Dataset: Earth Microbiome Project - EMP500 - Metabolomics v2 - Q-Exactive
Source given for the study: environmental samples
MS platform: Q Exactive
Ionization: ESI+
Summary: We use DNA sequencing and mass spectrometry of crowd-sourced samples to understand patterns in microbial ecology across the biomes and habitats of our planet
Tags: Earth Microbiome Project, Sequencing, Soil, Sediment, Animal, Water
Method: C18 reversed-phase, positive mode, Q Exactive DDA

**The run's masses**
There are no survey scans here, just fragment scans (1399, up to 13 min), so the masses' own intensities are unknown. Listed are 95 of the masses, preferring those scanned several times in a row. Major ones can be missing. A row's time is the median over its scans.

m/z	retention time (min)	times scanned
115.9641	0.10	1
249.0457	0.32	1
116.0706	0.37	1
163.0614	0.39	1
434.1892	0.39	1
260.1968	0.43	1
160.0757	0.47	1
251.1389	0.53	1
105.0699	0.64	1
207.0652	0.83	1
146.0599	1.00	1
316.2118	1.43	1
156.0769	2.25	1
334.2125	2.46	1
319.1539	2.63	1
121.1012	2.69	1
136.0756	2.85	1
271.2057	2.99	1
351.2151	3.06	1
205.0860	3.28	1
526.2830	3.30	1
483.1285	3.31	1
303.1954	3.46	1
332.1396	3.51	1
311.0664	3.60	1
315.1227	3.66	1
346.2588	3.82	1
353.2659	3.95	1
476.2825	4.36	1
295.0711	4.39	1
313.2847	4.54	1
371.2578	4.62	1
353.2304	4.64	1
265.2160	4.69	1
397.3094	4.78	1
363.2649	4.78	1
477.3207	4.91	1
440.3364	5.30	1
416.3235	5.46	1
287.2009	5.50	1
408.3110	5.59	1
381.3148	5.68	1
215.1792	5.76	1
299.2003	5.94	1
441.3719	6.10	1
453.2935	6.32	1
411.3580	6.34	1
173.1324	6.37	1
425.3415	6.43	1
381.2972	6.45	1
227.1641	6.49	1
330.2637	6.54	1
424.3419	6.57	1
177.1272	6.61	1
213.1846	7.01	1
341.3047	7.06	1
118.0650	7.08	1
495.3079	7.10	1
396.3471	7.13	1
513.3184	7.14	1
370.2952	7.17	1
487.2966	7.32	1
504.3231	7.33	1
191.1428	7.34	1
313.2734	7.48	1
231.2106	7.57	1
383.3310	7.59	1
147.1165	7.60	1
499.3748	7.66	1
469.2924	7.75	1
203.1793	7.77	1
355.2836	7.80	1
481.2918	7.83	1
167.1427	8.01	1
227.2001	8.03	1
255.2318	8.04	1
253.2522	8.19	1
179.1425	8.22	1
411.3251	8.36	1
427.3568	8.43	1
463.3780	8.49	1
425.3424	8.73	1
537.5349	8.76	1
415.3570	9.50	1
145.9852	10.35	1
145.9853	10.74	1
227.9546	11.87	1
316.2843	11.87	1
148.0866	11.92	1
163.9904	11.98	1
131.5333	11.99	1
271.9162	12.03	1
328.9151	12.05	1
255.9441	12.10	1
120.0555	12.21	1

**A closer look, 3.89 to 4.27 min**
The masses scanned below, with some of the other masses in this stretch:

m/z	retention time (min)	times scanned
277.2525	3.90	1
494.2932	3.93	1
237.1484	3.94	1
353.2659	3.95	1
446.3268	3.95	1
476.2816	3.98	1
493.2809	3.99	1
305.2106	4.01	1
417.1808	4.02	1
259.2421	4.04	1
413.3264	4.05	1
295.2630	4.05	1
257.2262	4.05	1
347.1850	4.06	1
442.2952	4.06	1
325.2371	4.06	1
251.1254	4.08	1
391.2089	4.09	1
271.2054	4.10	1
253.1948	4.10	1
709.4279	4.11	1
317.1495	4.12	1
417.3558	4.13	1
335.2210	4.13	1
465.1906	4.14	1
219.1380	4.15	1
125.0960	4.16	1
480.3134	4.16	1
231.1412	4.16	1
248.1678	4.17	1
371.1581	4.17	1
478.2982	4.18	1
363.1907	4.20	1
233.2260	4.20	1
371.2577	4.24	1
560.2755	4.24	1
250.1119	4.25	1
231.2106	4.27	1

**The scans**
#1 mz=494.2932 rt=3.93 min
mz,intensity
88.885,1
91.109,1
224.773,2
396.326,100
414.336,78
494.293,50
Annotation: Composition C27H44NO5S+; not identified further.
Peak assignments: 494.293 C27H44NO5S+ (precursor); 414.336 C27H44NO2+ loss of SO3; 396.326 C27H42NO+ loss of H2O4S

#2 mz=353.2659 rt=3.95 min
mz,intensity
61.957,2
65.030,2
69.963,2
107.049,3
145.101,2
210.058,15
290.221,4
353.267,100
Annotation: Small ions: 145.101 C11H13+, 107.049 C7H7O+.

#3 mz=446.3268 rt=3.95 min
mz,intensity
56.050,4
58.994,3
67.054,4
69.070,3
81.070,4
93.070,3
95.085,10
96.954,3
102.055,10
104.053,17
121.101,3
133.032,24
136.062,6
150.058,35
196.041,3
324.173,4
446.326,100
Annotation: Tentative composition C27H44NO4+. A better scan would help confirm this.

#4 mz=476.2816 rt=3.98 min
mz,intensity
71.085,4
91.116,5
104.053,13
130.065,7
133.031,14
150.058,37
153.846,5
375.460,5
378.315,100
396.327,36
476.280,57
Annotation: Formula candidates: C27H42NO4S+, score 0.15. Small ions: 130.065 C9H8N+.

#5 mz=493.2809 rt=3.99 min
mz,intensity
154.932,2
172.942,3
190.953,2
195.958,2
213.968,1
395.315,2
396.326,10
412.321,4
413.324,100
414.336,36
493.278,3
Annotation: Composition C27H42NO5S+; not identified further. The selected precursor is its M+1 isotope peak.

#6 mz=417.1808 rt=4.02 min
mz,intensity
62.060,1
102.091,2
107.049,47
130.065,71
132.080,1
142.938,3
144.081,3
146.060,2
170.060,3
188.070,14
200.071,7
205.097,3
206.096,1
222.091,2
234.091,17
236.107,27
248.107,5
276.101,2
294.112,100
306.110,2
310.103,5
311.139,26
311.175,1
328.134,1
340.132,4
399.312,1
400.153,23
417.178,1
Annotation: Ion C25H25N2O4+, likely [M+H]+ of C25H24N2O4; structure open.
Peak assignments: 417.178 C25H25N2O4+ (precursor); 400.153 C25H22NO4+ loss of NH3; 311.139 C18H19N2O3+ loss of C7H6O; 294.112 C18H16NO3+ loss of C7H9NO; 248.107 C17H14NO+ loss of C8H11NO3; 236.107 C16H14NO+ loss of C9H11NO3; 234.091 C16H12NO+ loss of C9H13NO3; 200.071 C12H10NO2+; 188.070 C11H10NO2+; 130.065 C9H8N+; 107.049 C7H7O+

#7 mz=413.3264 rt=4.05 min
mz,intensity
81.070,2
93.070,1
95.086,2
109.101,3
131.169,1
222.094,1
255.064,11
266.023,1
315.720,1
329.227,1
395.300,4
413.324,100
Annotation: Small ions: 109.101 C8H13+, 95.086 C7H11+, 93.070 C7H9+, 81.070 C6H9+.

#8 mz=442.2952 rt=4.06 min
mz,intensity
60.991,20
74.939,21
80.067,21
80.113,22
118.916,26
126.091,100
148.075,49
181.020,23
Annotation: Formula candidates: C27H40NO4+, score 0.16. Small ions: 126.091 C7H12NO+.

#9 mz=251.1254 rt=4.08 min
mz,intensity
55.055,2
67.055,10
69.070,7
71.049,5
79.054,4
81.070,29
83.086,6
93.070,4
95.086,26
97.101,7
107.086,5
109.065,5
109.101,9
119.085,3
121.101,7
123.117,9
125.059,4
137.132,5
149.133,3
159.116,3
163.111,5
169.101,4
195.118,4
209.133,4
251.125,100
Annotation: Ion C12H20NaO4+, likely [M+Na]+ of C12H20O4; structure open. Likely class: Fatty Acyls.
Peak assignments: 251.125 C12H20NaO4+ (precursor); 163.111 C11H15O+; 159.116 C12H15+; 149.133 C11H17+ loss of CH3NaO4; 137.132 C10H17+ loss of C2H3NaO4; 125.059 C7H9O2+ loss of C5H11NaO2; 123.117 C9H15+ loss of C3H5NaO4; 119.085 C9H11+; 109.101 C8H13+ loss of C4H7NaO4; 109.065 C7H9O+ loss of C5H11NaO3; 107.086 C8H11+ loss of C4H9NaO4; 97.101 C7H13+ loss of C5H7NaO4; 95.086 C7H11+ loss of C5H9NaO4; 93.070 C7H9+ loss of C5H11NaO4; 83.086 C6H11+ loss of C6H9NaO4; 81.070 C6H9+ loss of C6H11NaO4; 79.054 C6H7+ loss of C6H13NaO4; 71.049 C4H7O+ loss of C8H13NaO3; 69.070 C5H9+ loss of C7H11NaO4; 67.055 C5H7+ loss of C7H13NaO4; 55.055 C4H7+ loss of C8H13NaO4

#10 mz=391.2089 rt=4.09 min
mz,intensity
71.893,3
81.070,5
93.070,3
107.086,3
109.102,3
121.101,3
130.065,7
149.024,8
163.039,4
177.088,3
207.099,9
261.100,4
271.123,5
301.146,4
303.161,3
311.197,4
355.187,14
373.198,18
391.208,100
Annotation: Tentative composition C20H32NaO6+.
Chance of each structure for C20H32O6 [M+Na]+: Lyoniol B, CC1(O)CC23CC1CCC2C(C)(O)C1C2OC2C(C)(C)C1(O)C(O)C3O (0.07); Rhomotoxin, CC1(O)CC23CC(O)C4(O)C(C5OC5C4(C)C)C(C)(O)C2CCC1C3O (0.03); none of these (0.90)
Peak assignments: 391.208 C20H32NaO6+ (precursor); 373.198 C20H30NaO5+ loss of H2O; 311.197 C19H28NaO2+ loss of CH4O4; 207.099 C10H16NaO3+ loss of C10H16O3; 177.088 C9H14NaO2+; 163.039 C9H7O3+; 149.024 C8H5O3+; 109.102 C8H13+; 107.086 C8H11+; 93.070 C7H9+; 81.070 C6H9+

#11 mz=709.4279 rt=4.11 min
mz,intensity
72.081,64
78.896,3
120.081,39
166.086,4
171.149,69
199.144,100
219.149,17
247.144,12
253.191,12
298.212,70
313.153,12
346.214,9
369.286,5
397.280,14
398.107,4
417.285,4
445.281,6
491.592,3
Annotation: Ion C38H57N6O7+, likely [M+H]+ of C38H56N6O7; structure open. Likely class: Carboxylic acids and derivatives.
Chance of each structure for C38H56N6O7 [M+H]+: CC(C)C(N)C(=O)NC(C(=O)NC(C(=O)NC(C(=O)NC(Cc1ccccc1)C(=O)NC(Cc1ccccc1)C(=O)O)C(C)C)C(C)C)C(C)C (in silico) (0.22); none of these (0.78)
Peak assignments: 445.281 C24H37N4O4+; 397.280 C20H37N4O4+; 369.286 C19H37N4O3+; 298.212 C15H28N3O3+; 253.191 C14H25N2O2+; 247.144 C14H19N2O2+; 219.149 C13H19N2O+; 199.144 C10H19N2O2+; 171.149 C9H19N2O+; 166.086 C9H12NO2+; 120.081 C8H10N+; 72.081 C4H10N+

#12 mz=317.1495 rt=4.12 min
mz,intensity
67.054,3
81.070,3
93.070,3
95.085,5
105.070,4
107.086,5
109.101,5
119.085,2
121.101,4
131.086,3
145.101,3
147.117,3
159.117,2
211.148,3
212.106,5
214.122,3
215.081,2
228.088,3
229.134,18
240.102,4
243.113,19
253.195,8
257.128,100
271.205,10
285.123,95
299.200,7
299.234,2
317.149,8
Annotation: Ion C17H21N2O4+, likely [M+H]+ of C17H20N2O4; structure open.
Peak assignments: 317.149 C17H21N2O4+ (precursor); 285.123 C16H17N2O3+ loss of CH4O; 257.128 C15H17N2O2+ loss of C2H4O2; 243.113 C14H15N2O2+ loss of C3H6O2; 240.102 C15H14NO2+ loss of C2H7NO2; 229.134 C14H17N2O+ loss of C3H4O3; 212.106 C14H14NO+ loss of C3H7NO3; 109.101 C8H13+; 107.086 C8H11+; 95.085 C7H11+

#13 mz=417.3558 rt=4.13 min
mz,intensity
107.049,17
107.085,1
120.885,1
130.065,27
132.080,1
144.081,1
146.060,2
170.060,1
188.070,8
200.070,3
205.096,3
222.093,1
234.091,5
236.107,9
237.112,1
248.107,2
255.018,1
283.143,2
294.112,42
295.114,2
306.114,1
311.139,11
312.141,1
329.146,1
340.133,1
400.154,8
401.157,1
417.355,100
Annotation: Small ions: 130.065 C9H8N+, 107.049 C7H7O+.

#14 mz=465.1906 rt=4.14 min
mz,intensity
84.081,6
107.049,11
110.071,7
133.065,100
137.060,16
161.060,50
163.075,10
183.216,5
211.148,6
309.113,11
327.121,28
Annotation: Small ions: 137.060 C8H9O2+, 110.071 C5H8N3+, 107.049 C7H7O+, 84.081 C5H10N+.

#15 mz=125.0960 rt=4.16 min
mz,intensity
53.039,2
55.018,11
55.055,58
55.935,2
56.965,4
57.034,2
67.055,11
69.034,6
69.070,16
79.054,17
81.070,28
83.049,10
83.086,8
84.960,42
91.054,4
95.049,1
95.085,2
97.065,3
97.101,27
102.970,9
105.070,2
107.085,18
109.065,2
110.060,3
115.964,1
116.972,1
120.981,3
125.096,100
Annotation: Ion C8H13O+, likely [M+H]+ of C8H12O; structure open.
Peak assignments: 125.096 C8H13O+ (precursor); 107.085 C8H11+ loss of H2O; 97.101 C7H13+ loss of CO; 97.065 C6H9O+ loss of C2H4; 91.054 C7H7+; 83.086 C6H11+ loss of C2H2O; 83.049 C5H7O+ loss of C3H6; 81.070 C6H9+ loss of C2H4O; 79.054 C6H7+ loss of C2H6O; 69.070 C5H9+ loss of C3H4O; 69.034 C4H5O+ loss of C4H8; 67.055 C5H7+ loss of C3H6O; 55.055 C4H7+ loss of C4H6O; 55.018 C3H3O+ loss of C5H10

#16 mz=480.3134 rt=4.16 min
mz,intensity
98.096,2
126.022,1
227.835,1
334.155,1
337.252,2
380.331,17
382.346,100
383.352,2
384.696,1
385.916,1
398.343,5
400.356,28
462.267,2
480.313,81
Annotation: Tentative composition C27H46NO4S+. This spectrum alone may not be enough to confirm it.
Chance of each structure for C27H45NO4S [M+H]+: CSCCNC(=O)CCC(C)C1CCC2C3C(O)CC4CC(O)CCC4(C)C3CC(=O)C12C (in silico) (0.10); none of these (0.90)
Peak assignments: 480.313 C27H46NO4S+ (precursor); 400.356 C27H46NO+ loss of SO3; 382.346 C27H44N+ loss of H2O4S; 380.331 C27H42N+

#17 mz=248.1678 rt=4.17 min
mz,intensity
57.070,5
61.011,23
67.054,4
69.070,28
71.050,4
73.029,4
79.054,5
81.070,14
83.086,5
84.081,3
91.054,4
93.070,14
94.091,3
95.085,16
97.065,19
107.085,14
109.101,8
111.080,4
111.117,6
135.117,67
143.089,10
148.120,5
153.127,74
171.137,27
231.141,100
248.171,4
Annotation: Composition C12H26NO2S+; not identified further.
Peak assignments: 231.141 C12H23O2S+ loss of NH3; 171.137 C10H19O2+ loss of C2H7NS; 153.127 C10H17O+; 143.089 C8H15S+ loss of C4H11NO2; 111.117 C8H15+ loss of C4H11NO2S; 109.101 C8H13+; 107.085 C8H11+; 97.065 C6H9O+; 95.085 C7H11+; 93.070 C7H9+; 83.086 C6H11+ loss of C6H15NO2S; 81.070 C6H9+; 79.054 C6H7+; 69.070 C5H9+ loss of C7H17NO2S; 67.054 C5H7+; 61.011 C2H5S+ loss of C10H21NO2; 57.070 C4H9+ loss of C8H17NO2S

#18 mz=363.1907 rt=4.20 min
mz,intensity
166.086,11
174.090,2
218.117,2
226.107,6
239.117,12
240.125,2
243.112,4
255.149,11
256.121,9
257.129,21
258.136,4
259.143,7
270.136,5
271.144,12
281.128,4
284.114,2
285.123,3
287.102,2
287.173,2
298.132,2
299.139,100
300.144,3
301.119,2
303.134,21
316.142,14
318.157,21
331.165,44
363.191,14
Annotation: Tentative composition C19H27N2O5+.
Peak assignments: 363.191 C19H27N2O5+ (precursor); 331.165 C18H23N2O4+ loss of CH4O; 318.157 C17H22N2O4+•; 316.142 C17H20N2O4+•; 303.134 C16H19N2O4+ loss of C3H8O; 299.139 C17H19N2O3+; 281.128 C17H17N2O2+; 271.144 C16H19N2O2+ loss of C3H8O3; 259.143 C15H19N2O2+ loss of C4H8O3; 257.129 C15H17N2O2+ loss of C4H10O3; 255.149 C16H19N2O+ loss of C3H8O4; 226.107 C11H16NO4+ loss of C8H11NO; 166.086 C9H12NO2+ loss of C10H15NO3

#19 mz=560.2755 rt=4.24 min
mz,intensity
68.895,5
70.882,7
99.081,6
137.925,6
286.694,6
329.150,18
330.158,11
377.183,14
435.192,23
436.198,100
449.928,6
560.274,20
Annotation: Formula candidates: C32H38N3O6+, score 0.30.

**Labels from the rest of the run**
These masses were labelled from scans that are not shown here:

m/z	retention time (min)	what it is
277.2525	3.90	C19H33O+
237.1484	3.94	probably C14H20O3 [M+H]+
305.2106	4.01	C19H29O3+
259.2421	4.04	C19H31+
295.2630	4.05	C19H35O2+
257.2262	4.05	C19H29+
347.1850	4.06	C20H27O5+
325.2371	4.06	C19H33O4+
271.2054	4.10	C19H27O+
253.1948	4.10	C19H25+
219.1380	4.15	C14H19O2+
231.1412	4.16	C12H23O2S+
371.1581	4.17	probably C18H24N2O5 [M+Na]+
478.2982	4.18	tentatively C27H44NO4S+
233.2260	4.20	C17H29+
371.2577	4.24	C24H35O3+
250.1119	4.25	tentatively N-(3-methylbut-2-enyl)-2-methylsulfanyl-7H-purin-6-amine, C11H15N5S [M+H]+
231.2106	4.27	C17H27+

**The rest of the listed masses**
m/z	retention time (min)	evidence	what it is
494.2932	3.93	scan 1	C27H44NO5S+
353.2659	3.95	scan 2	no label
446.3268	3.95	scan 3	tentatively C27H44NO4+
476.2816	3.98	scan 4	no label
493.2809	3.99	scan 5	perhaps an isotope peak of C27H42NO5S+
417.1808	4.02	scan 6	probably C25H24N2O4 [M+H]+
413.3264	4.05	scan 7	no label
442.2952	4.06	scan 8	no label
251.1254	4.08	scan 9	probably C12H20O4 [M+Na]+
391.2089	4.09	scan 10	tentatively C20H32NaO6+
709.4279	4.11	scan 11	probably C38H56N6O7 [M+H]+
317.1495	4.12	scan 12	probably C17H20N2O4 [M+H]+
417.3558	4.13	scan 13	no label
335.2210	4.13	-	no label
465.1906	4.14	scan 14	no label
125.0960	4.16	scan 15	probably C8H12O [M+H]+
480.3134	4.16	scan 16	tentatively C27H46NO4S+
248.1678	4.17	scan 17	C12H26NO2S+
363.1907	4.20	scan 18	tentatively C19H27N2O5+
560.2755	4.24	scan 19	no label